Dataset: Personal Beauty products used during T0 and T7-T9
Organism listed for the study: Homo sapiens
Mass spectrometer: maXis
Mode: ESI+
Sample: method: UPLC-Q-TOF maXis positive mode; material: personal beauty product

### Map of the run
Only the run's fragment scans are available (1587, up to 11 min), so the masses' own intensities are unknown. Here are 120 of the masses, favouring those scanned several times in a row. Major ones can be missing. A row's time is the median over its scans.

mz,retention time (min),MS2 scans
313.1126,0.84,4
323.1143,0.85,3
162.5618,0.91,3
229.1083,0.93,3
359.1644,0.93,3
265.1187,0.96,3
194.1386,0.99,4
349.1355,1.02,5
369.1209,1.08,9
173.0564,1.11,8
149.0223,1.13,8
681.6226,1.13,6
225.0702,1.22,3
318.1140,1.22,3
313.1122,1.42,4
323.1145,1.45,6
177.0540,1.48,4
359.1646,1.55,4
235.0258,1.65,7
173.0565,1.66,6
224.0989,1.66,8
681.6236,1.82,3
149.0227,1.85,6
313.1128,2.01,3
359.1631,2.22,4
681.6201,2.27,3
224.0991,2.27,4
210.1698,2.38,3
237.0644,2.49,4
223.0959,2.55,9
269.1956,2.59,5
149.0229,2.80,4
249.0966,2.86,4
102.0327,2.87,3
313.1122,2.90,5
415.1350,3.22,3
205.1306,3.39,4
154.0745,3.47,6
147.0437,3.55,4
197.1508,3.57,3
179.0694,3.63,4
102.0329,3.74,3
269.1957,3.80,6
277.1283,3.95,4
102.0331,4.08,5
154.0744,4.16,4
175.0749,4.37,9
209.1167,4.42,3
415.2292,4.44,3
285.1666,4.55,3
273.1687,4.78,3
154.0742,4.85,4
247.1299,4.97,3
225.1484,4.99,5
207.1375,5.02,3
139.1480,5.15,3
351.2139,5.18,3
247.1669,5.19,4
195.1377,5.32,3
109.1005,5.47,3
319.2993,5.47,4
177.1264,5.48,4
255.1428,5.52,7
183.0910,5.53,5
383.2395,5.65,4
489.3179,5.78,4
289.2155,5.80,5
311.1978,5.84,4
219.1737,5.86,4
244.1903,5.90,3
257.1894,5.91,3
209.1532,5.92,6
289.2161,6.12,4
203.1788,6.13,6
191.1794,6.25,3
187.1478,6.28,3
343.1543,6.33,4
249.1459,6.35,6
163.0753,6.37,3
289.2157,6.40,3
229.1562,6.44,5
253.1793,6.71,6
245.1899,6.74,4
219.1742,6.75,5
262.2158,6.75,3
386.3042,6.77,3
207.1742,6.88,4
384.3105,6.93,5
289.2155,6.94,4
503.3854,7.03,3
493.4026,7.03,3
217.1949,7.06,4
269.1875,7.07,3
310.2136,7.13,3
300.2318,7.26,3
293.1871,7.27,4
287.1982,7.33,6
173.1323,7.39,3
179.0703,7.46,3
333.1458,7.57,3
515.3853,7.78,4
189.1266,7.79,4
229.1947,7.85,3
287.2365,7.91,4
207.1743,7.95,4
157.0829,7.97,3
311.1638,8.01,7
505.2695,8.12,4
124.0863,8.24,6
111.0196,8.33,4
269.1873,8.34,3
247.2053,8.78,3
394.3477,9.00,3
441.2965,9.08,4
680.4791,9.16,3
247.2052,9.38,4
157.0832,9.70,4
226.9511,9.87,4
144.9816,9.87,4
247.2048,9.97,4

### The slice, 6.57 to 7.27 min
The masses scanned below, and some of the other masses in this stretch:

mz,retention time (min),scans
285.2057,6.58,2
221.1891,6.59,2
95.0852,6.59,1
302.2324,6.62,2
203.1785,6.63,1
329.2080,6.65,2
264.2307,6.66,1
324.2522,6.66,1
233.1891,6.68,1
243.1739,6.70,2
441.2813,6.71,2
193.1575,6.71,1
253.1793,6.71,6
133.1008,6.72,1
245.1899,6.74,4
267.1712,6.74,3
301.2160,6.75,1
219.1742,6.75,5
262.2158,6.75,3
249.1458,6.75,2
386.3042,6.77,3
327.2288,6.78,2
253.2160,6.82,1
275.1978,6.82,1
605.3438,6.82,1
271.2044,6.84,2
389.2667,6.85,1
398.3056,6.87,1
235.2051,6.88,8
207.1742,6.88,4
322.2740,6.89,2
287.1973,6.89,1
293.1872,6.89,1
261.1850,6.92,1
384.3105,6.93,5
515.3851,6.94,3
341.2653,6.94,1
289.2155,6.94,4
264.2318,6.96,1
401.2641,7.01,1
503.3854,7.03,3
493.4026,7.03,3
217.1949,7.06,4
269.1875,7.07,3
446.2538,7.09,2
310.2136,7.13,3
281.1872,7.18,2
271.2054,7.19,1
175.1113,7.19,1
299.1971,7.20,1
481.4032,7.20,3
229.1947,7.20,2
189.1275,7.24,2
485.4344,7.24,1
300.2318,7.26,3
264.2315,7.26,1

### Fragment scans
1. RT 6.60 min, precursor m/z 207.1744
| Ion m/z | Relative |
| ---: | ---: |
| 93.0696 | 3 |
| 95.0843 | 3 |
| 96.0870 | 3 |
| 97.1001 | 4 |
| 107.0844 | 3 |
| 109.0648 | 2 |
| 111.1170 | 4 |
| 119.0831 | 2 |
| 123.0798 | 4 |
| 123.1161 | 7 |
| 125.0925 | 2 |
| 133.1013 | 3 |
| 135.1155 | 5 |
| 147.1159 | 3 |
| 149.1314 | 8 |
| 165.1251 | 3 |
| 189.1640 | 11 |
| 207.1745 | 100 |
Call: Likely formula C14H22O ([M+H]+, ion C14H23O+). Confidence 0.75.
Annotated peaks:
- m/z 207.1745 C14H23O+ (precursor)
- m/z 189.1640 C14H21+ loss of H2O
- m/z 149.1314 C11H17+ loss of C3H6O
- m/z 147.1159 C11H15+ loss of C3H8O
- m/z 135.1155 C10H15+ loss of C4H8O
- m/z 133.1013 C10H13+ loss of C4H10O
- m/z 123.1161 C9H15+ loss of C5H8O
- m/z 123.0798 C8H11O+ loss of C6H12
- m/z 111.1170 C8H15+ loss of C6H8O
- m/z 109.0648 C7H9O+ loss of C7H14
- m/z 107.0844 C8H11+ loss of C6H12O
- m/z 97.1001 C7H13+ loss of C7H10O
- m/z 95.0843 C7H11+ loss of C7H12O
- m/z 93.0696 C7H9+ loss of C7H14O

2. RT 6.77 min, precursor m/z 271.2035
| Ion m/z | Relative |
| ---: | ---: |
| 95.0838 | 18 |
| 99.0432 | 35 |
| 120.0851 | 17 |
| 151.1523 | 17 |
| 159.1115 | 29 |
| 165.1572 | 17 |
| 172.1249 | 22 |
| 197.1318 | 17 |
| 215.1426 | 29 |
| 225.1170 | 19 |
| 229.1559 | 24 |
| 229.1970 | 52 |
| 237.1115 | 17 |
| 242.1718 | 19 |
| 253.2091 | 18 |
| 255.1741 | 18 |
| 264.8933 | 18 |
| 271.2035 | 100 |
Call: Mass differences fit C3H6 to 229.1559.

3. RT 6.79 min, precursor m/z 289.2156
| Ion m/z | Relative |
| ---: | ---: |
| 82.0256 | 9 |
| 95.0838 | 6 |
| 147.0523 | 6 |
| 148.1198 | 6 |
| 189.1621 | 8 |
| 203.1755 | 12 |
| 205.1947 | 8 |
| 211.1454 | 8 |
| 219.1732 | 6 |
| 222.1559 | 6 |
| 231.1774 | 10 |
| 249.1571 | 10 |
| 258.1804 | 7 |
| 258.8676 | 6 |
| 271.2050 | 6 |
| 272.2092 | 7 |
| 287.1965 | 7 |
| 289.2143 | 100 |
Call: Ion formula probably C19H29O2+. This scan alone may not settle the call.

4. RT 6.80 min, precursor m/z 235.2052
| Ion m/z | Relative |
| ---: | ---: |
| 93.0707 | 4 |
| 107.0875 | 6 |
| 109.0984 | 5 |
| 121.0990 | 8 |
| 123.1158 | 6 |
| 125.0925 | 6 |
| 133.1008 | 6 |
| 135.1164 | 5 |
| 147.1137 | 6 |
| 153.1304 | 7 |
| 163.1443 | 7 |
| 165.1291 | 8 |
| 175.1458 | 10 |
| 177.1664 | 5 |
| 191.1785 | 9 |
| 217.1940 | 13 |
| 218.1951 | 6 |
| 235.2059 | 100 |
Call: Composition C16H27O+; not identified further.

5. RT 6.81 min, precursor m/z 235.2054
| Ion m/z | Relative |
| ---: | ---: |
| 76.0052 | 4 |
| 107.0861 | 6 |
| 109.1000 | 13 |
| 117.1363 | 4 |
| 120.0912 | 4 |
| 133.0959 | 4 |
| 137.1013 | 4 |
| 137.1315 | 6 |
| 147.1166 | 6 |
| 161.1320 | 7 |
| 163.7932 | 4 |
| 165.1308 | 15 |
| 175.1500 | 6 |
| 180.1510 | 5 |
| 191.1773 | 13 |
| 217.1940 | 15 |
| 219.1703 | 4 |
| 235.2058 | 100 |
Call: Composition C16H27O+; not identified further.

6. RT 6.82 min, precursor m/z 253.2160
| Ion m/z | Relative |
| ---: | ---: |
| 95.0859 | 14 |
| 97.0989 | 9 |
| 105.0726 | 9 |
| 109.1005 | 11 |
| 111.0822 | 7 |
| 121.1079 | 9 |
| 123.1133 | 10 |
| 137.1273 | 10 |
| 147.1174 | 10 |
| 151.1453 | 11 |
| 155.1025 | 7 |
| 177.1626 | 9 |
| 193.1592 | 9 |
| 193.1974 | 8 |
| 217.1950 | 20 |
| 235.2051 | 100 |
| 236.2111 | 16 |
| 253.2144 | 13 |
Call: Composition C16H29O2+; not identified further. Confidence 0.93.
Annotated peaks:
- m/z 253.2144 C16H29O2+ (precursor)
- m/z 235.2051 C16H27O+ loss of H2O
- m/z 217.1950 C16H25+ loss of 2 H2O
- m/z 193.1592 C13H21O+ loss of C3H8O
- m/z 177.1626 C13H21+ loss of C3H8O2
- m/z 109.1005 C8H13+ loss of C8H16O2
- m/z 95.0859 C7H11+ loss of C9H18O2

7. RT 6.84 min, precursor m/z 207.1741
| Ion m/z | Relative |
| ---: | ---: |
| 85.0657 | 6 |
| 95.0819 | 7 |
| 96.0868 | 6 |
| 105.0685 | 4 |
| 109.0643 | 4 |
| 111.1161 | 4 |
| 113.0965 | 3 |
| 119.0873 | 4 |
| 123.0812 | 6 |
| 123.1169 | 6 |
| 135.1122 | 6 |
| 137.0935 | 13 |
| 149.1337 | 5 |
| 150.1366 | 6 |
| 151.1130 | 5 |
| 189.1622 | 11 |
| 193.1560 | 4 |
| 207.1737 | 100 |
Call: Composition C14H23O+; not identified further.

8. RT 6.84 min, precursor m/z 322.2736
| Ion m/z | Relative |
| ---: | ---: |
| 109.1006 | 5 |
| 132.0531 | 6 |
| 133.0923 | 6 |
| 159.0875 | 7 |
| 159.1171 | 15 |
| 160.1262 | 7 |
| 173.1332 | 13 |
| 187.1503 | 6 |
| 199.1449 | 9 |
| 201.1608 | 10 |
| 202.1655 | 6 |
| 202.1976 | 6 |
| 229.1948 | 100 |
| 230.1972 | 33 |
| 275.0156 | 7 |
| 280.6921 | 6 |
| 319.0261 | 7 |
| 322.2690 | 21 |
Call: Ion formula probably C20H36NO2+. Confidence 0.88.
Annotated peaks:
- m/z 229.1948 C17H25+
- m/z 173.1332 C13H17+
- m/z 159.1171 C12H15+
- m/z 109.1006 C8H13+

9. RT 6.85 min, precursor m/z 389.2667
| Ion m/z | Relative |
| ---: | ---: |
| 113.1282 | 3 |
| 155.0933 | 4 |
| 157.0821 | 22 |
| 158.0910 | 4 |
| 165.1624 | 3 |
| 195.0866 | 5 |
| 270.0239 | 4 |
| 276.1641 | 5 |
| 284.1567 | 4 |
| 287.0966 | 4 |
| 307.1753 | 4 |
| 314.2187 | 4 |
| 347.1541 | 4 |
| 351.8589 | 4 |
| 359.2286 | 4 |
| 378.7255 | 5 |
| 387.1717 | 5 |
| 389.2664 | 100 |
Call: Unknown.

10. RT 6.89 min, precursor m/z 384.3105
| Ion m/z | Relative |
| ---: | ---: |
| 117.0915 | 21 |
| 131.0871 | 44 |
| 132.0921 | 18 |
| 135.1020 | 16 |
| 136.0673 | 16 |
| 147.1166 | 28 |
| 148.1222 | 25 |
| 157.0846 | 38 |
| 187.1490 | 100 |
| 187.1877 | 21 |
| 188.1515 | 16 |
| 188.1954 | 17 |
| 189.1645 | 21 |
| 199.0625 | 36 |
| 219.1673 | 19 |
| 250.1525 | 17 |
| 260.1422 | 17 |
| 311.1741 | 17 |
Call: Ion formula probably C22H42NO4+. Much of the strong signal is not assigned to this ion.

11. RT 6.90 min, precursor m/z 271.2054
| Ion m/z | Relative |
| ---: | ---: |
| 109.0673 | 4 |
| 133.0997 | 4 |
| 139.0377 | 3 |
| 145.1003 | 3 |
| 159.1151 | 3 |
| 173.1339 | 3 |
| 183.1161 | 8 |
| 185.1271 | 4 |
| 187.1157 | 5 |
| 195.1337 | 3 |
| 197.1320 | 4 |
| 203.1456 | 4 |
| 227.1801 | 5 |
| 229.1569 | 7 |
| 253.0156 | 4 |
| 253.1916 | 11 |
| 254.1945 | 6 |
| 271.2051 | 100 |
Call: Ion formula probably C19H27O+.

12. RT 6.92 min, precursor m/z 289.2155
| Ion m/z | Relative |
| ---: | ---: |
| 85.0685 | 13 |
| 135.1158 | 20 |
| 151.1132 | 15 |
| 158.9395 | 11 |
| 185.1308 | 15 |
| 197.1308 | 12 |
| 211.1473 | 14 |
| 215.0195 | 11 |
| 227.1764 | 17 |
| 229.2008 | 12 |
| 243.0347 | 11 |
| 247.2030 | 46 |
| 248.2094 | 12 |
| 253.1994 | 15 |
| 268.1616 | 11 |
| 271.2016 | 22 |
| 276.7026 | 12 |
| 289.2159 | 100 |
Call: Ion formula probably C19H29O2+. Much of the strong signal is not assigned to this ion.

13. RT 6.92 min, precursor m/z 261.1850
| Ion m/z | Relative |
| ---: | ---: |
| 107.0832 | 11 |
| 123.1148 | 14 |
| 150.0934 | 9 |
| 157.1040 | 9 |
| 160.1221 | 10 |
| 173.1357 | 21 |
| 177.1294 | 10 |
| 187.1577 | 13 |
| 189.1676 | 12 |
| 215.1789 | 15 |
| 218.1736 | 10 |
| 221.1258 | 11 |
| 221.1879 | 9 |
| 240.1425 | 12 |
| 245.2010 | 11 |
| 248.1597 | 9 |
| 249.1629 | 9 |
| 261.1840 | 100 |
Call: Mass differences fit CH2O2 to 215.1789.

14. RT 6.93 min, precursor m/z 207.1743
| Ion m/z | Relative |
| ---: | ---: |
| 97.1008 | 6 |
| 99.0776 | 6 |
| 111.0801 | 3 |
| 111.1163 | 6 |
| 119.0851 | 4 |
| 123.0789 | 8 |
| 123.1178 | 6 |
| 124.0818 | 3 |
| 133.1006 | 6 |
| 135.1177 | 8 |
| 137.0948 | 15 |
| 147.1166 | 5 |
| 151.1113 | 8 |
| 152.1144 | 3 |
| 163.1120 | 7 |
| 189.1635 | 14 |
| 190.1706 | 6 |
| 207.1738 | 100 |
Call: Composition C14H23O+; not identified further. Confidence 1.00.
Annotated peaks:
- m/z 207.1738 C14H23O+ (precursor)
- m/z 189.1635 C14H21+ loss of H2O
- m/z 163.1120 C11H15O+ loss of C3H8
- m/z 151.1113 C10H15O+ loss of C4H8
- m/z 147.1166 C11H15+ loss of C3H8O
- m/z 137.0948 C9H13O+ loss of C5H10
- m/z 135.1177 C10H15+ loss of C4H8O
- m/z 133.1006 C10H13+ loss of C4H10O
- m/z 123.1178 C9H15+ loss of C5H8O
- m/z 123.0789 C8H11O+ loss of C6H12
- m/z 119.0851 C9H11+ loss of C5H12O
- m/z 111.1163 C8H15+ loss of C6H8O
- m/z 111.0801 C7H11O+ loss of C7H12
- m/z 97.1008 C7H13+ loss of C7H10O

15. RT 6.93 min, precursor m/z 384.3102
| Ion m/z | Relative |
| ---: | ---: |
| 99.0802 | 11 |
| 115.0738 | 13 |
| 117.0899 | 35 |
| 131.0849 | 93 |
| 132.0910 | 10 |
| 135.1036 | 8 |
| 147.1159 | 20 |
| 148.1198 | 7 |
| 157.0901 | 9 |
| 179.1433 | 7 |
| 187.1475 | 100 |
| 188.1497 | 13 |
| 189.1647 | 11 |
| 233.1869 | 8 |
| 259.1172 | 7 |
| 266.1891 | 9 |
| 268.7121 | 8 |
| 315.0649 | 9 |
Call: Ion formula probably C22H42NO4+. Confidence 0.54.
Annotated peaks:
- m/z 189.1647 C14H21+
- m/z 187.1475 C14H19+
- m/z 179.1433 C12H19O+
- m/z 147.1159 C11H15+
- m/z 131.0849 C10H11+
- m/z 117.0899 C6H13O2+
- m/z 115.0738 C6H11O2+
- m/z 99.0802 C6H11O+

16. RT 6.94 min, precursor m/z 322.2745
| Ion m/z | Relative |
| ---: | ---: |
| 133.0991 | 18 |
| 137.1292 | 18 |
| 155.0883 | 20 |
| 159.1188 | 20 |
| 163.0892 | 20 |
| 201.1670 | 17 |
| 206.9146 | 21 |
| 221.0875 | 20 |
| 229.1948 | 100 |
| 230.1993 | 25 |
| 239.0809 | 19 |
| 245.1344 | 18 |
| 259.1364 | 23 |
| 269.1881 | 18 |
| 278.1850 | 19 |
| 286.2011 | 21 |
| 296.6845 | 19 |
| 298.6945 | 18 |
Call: Composition C20H36NO2+; not identified further. Much of the strong signal is not assigned to this ion.

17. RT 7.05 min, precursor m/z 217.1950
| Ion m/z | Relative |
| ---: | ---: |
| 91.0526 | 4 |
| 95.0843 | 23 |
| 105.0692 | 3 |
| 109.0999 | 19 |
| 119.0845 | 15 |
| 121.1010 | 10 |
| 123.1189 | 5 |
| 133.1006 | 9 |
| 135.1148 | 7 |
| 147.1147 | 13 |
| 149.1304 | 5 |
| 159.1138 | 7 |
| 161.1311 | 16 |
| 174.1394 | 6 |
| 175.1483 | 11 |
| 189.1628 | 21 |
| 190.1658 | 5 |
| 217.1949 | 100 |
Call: Composition C16H25+; not identified further. Confidence 1.00.
Annotated peaks:
- m/z 217.1949 C16H25+ (precursor)
- m/z 189.1628 C14H21+ loss of C2H4
- m/z 175.1483 C13H19+ loss of C3H6
- m/z 161.1311 C12H17+ loss of C4H8
- m/z 133.1006 C10H13+ loss of C6H12
- m/z 121.1010 C9H13+ loss of C7H12
- m/z 119.0845 C9H11+ loss of C7H14
- m/z 109.0999 C8H13+ loss of C8H12
- m/z 105.0692 C8H9+ loss of C8H16
- m/z 95.0843 C7H11+ loss of C9H14

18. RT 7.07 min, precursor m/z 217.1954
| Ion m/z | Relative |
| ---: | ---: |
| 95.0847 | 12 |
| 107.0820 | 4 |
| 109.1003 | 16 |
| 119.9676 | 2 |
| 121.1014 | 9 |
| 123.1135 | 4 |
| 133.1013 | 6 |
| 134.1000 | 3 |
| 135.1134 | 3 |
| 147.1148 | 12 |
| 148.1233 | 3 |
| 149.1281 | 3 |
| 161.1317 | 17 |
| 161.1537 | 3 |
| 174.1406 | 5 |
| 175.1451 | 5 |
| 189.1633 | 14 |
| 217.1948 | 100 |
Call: Composition C16H25+; not identified further. Confidence 1.00.
Annotated peaks:
- m/z 217.1948 C16H25+ (precursor)
- m/z 189.1633 C14H21+ loss of C2H4
- m/z 161.1317 C12H17+ loss of C4H8
- m/z 133.1013 C10H13+ loss of C6H12
- m/z 121.1014 C9H13+ loss of C7H12
- m/z 109.1003 C8H13+ loss of C8H12
- m/z 95.0847 C7H11+ loss of C9H14

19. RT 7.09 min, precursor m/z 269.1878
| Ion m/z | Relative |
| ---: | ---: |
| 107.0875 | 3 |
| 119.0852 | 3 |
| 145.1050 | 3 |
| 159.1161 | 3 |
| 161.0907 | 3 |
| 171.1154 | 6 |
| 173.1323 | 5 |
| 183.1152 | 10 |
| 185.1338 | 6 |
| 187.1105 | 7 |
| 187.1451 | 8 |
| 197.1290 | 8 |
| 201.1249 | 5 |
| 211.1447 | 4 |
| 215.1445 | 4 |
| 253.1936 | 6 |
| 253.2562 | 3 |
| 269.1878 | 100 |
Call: Composition C17H26NaO+; not identified further. This ion alone may not settle the call. Confidence 0.93.
Annotated peaks:
- m/z 269.1878 C17H26NaO+ (precursor)
- m/z 201.1249 C12H18NaO+ loss of C5H8
- m/z 185.1338 C14H17+
- m/z 173.1323 C13H17+ loss of C4H9NaO
- m/z 159.1161 C12H15+ loss of C5H11NaO
- m/z 119.0852 C9H11+ loss of C8H15NaO

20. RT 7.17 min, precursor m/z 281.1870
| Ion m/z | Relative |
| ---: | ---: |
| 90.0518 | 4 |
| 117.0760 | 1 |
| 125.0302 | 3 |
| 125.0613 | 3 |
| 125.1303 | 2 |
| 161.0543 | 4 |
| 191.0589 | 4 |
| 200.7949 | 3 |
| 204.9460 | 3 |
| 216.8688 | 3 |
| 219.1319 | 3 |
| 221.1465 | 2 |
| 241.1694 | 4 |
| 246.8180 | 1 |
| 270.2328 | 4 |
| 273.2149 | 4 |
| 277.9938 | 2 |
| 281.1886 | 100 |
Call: Ion formula probably C18H26NaO+. This ion alone may not settle the call.

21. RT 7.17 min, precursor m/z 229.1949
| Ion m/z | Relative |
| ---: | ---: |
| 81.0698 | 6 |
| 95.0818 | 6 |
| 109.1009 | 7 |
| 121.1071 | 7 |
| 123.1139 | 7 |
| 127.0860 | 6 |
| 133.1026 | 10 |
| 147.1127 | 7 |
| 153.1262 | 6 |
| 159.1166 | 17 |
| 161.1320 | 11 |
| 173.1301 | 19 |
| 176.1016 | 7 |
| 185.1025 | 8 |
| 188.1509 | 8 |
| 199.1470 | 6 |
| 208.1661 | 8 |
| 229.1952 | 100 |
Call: Ion formula probably C17H25+.

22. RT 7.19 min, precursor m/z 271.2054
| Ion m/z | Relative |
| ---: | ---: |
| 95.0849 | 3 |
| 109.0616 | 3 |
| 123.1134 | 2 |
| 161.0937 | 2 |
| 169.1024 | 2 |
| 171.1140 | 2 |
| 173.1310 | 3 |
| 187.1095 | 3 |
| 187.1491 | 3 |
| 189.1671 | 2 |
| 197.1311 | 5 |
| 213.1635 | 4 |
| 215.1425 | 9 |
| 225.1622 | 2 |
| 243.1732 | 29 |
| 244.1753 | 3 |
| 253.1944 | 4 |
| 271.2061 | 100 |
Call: Composition C19H27O+; not identified further. Confidence 1.00.
Possible structures (probability):
- Dehydroepiandrosterone, CC12CCC3C(CC=C4CC(O)CCC43C)C1CCC2=O as [M+H-H2O]+: 0.13
- CC12CCC3C(=CC=C4CCCCC43C)C1CCC2=O as [M+H]+: 0.04
- not listed: 0.83
Annotated peaks:
- m/z 271.2061 C19H27O+ (precursor)
- m/z 253.1944 C19H25+ loss of H2O
- m/z 243.1732 C17H23O+ loss of C2H4
- m/z 225.1622 C17H21+ loss of C2H6O
- m/z 215.1425 C15H19O+ loss of C4H8
- m/z 213.1635 C16H21+ loss of C3H6O
- m/z 197.1311 C15H17+ loss of C4H10O
- m/z 187.1491 C14H19+ loss of C5H8O
- m/z 173.1310 C13H17+ loss of C6H10O
- m/z 169.1024 C13H13+ loss of C6H14O
- m/z 95.0849 C7H11+ loss of C12H16O

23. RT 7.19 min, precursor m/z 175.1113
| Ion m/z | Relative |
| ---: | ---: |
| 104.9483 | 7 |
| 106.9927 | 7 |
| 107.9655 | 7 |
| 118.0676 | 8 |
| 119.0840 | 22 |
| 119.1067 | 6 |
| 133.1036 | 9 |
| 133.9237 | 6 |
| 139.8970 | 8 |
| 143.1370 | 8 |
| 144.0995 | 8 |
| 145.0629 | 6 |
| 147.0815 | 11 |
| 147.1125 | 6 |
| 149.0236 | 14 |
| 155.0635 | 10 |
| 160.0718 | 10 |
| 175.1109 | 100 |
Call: Ion formula probably C12H15O+.

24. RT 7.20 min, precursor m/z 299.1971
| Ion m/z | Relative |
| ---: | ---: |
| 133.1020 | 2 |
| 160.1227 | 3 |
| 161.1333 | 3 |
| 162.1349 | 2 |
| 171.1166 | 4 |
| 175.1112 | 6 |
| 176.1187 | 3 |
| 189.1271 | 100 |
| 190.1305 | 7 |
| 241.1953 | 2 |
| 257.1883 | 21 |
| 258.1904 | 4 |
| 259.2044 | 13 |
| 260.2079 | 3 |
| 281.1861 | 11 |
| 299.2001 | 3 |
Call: Ranked ion formulas (unconfirmed): C15H27N2O4+ 0.82. The first would be C15H26N2O4 as [M+H]+. Under C15H27N2O4+: assigned product ions: 281.1861 C15H25N2O3+, 189.1271 C13H17O+, 175.1112 C12H15O+, 171.1166 C13H15+. Mass differences fit H2O to 281.1861.

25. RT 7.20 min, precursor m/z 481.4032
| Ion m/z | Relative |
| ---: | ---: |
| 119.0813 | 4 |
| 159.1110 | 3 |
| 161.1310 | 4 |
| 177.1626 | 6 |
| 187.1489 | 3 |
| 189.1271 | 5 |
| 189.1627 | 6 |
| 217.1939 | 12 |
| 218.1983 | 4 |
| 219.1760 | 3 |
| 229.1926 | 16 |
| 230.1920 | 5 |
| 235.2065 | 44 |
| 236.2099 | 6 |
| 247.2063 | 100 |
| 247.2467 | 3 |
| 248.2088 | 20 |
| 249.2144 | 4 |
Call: Ranked ion formulas (unconfirmed): C28H53N2O4+ 0.09.

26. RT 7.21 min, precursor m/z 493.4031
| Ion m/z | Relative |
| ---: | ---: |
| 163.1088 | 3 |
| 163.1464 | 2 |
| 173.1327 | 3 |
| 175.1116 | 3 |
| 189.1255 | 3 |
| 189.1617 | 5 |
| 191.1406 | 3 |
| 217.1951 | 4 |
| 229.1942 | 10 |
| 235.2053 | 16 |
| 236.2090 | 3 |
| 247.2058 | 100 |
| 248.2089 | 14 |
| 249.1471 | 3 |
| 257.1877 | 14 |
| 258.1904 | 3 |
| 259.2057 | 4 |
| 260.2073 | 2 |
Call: Possibly a dimer of the ion at 247.2058. Ranked ion formulas (unconfirmed): C32H54NaO2+ 0.10.

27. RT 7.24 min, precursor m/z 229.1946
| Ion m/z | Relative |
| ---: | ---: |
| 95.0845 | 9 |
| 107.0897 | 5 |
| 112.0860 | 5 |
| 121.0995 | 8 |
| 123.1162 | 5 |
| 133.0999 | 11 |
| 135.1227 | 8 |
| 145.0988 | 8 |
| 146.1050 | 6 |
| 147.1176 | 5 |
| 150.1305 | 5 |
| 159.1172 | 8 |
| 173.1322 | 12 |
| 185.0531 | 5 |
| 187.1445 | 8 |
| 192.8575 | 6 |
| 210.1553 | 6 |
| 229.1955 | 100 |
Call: Ion formula probably C17H25+.

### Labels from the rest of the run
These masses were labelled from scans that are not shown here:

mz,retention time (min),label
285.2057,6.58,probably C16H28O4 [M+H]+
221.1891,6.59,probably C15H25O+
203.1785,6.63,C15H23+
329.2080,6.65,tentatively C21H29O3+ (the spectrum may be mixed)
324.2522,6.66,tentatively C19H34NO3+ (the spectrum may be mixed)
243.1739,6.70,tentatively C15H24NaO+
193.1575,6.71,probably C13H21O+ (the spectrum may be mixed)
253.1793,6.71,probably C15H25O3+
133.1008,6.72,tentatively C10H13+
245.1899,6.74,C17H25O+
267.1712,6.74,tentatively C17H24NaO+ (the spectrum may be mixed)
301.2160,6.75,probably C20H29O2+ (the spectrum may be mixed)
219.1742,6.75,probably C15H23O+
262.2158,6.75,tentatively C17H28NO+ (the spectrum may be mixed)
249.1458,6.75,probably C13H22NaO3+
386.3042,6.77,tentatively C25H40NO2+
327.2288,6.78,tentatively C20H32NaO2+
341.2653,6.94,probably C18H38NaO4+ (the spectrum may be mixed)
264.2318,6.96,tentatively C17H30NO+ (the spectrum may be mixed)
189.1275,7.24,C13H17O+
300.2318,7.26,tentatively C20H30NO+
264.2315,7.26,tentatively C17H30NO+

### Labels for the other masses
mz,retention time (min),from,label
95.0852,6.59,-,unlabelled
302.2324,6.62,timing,probably [M+NH4]+ of the molecule that gives 285.2057 (C16H28O4)
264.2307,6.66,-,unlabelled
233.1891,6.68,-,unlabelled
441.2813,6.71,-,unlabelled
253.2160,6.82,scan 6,C16H29O2+
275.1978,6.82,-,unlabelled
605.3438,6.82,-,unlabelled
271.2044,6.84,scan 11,tentatively C19H27O+
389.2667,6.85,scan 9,unlabelled
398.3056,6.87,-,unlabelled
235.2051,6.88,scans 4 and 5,probably C16H27O+
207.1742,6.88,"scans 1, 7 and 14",probably C14H22O [M+H]+
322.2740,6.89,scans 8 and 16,tentatively C20H36NO2+
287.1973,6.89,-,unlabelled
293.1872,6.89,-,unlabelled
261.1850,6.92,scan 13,unlabelled
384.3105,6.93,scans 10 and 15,tentatively C22H42NO4+ (the spectrum may be mixed)
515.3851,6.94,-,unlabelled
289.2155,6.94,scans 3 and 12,tentatively C19H29O2+
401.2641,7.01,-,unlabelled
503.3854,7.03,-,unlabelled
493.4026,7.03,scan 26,unlabelled
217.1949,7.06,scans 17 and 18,C16H25+
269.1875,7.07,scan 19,probably C17H26NaO+
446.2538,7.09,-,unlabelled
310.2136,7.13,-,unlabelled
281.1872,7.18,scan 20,tentatively C18H26NaO+
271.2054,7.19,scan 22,C19H27O+
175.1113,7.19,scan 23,tentatively C12H15O+
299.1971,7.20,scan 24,unlabelled
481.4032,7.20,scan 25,unlabelled
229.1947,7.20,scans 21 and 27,tentatively C17H25+
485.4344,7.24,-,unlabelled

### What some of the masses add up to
- At 6.58 min, 2 masses probably come from one molecule, C16H28O4: 285.2057 [M+H]+ and 302.2324 [M+NH4]+.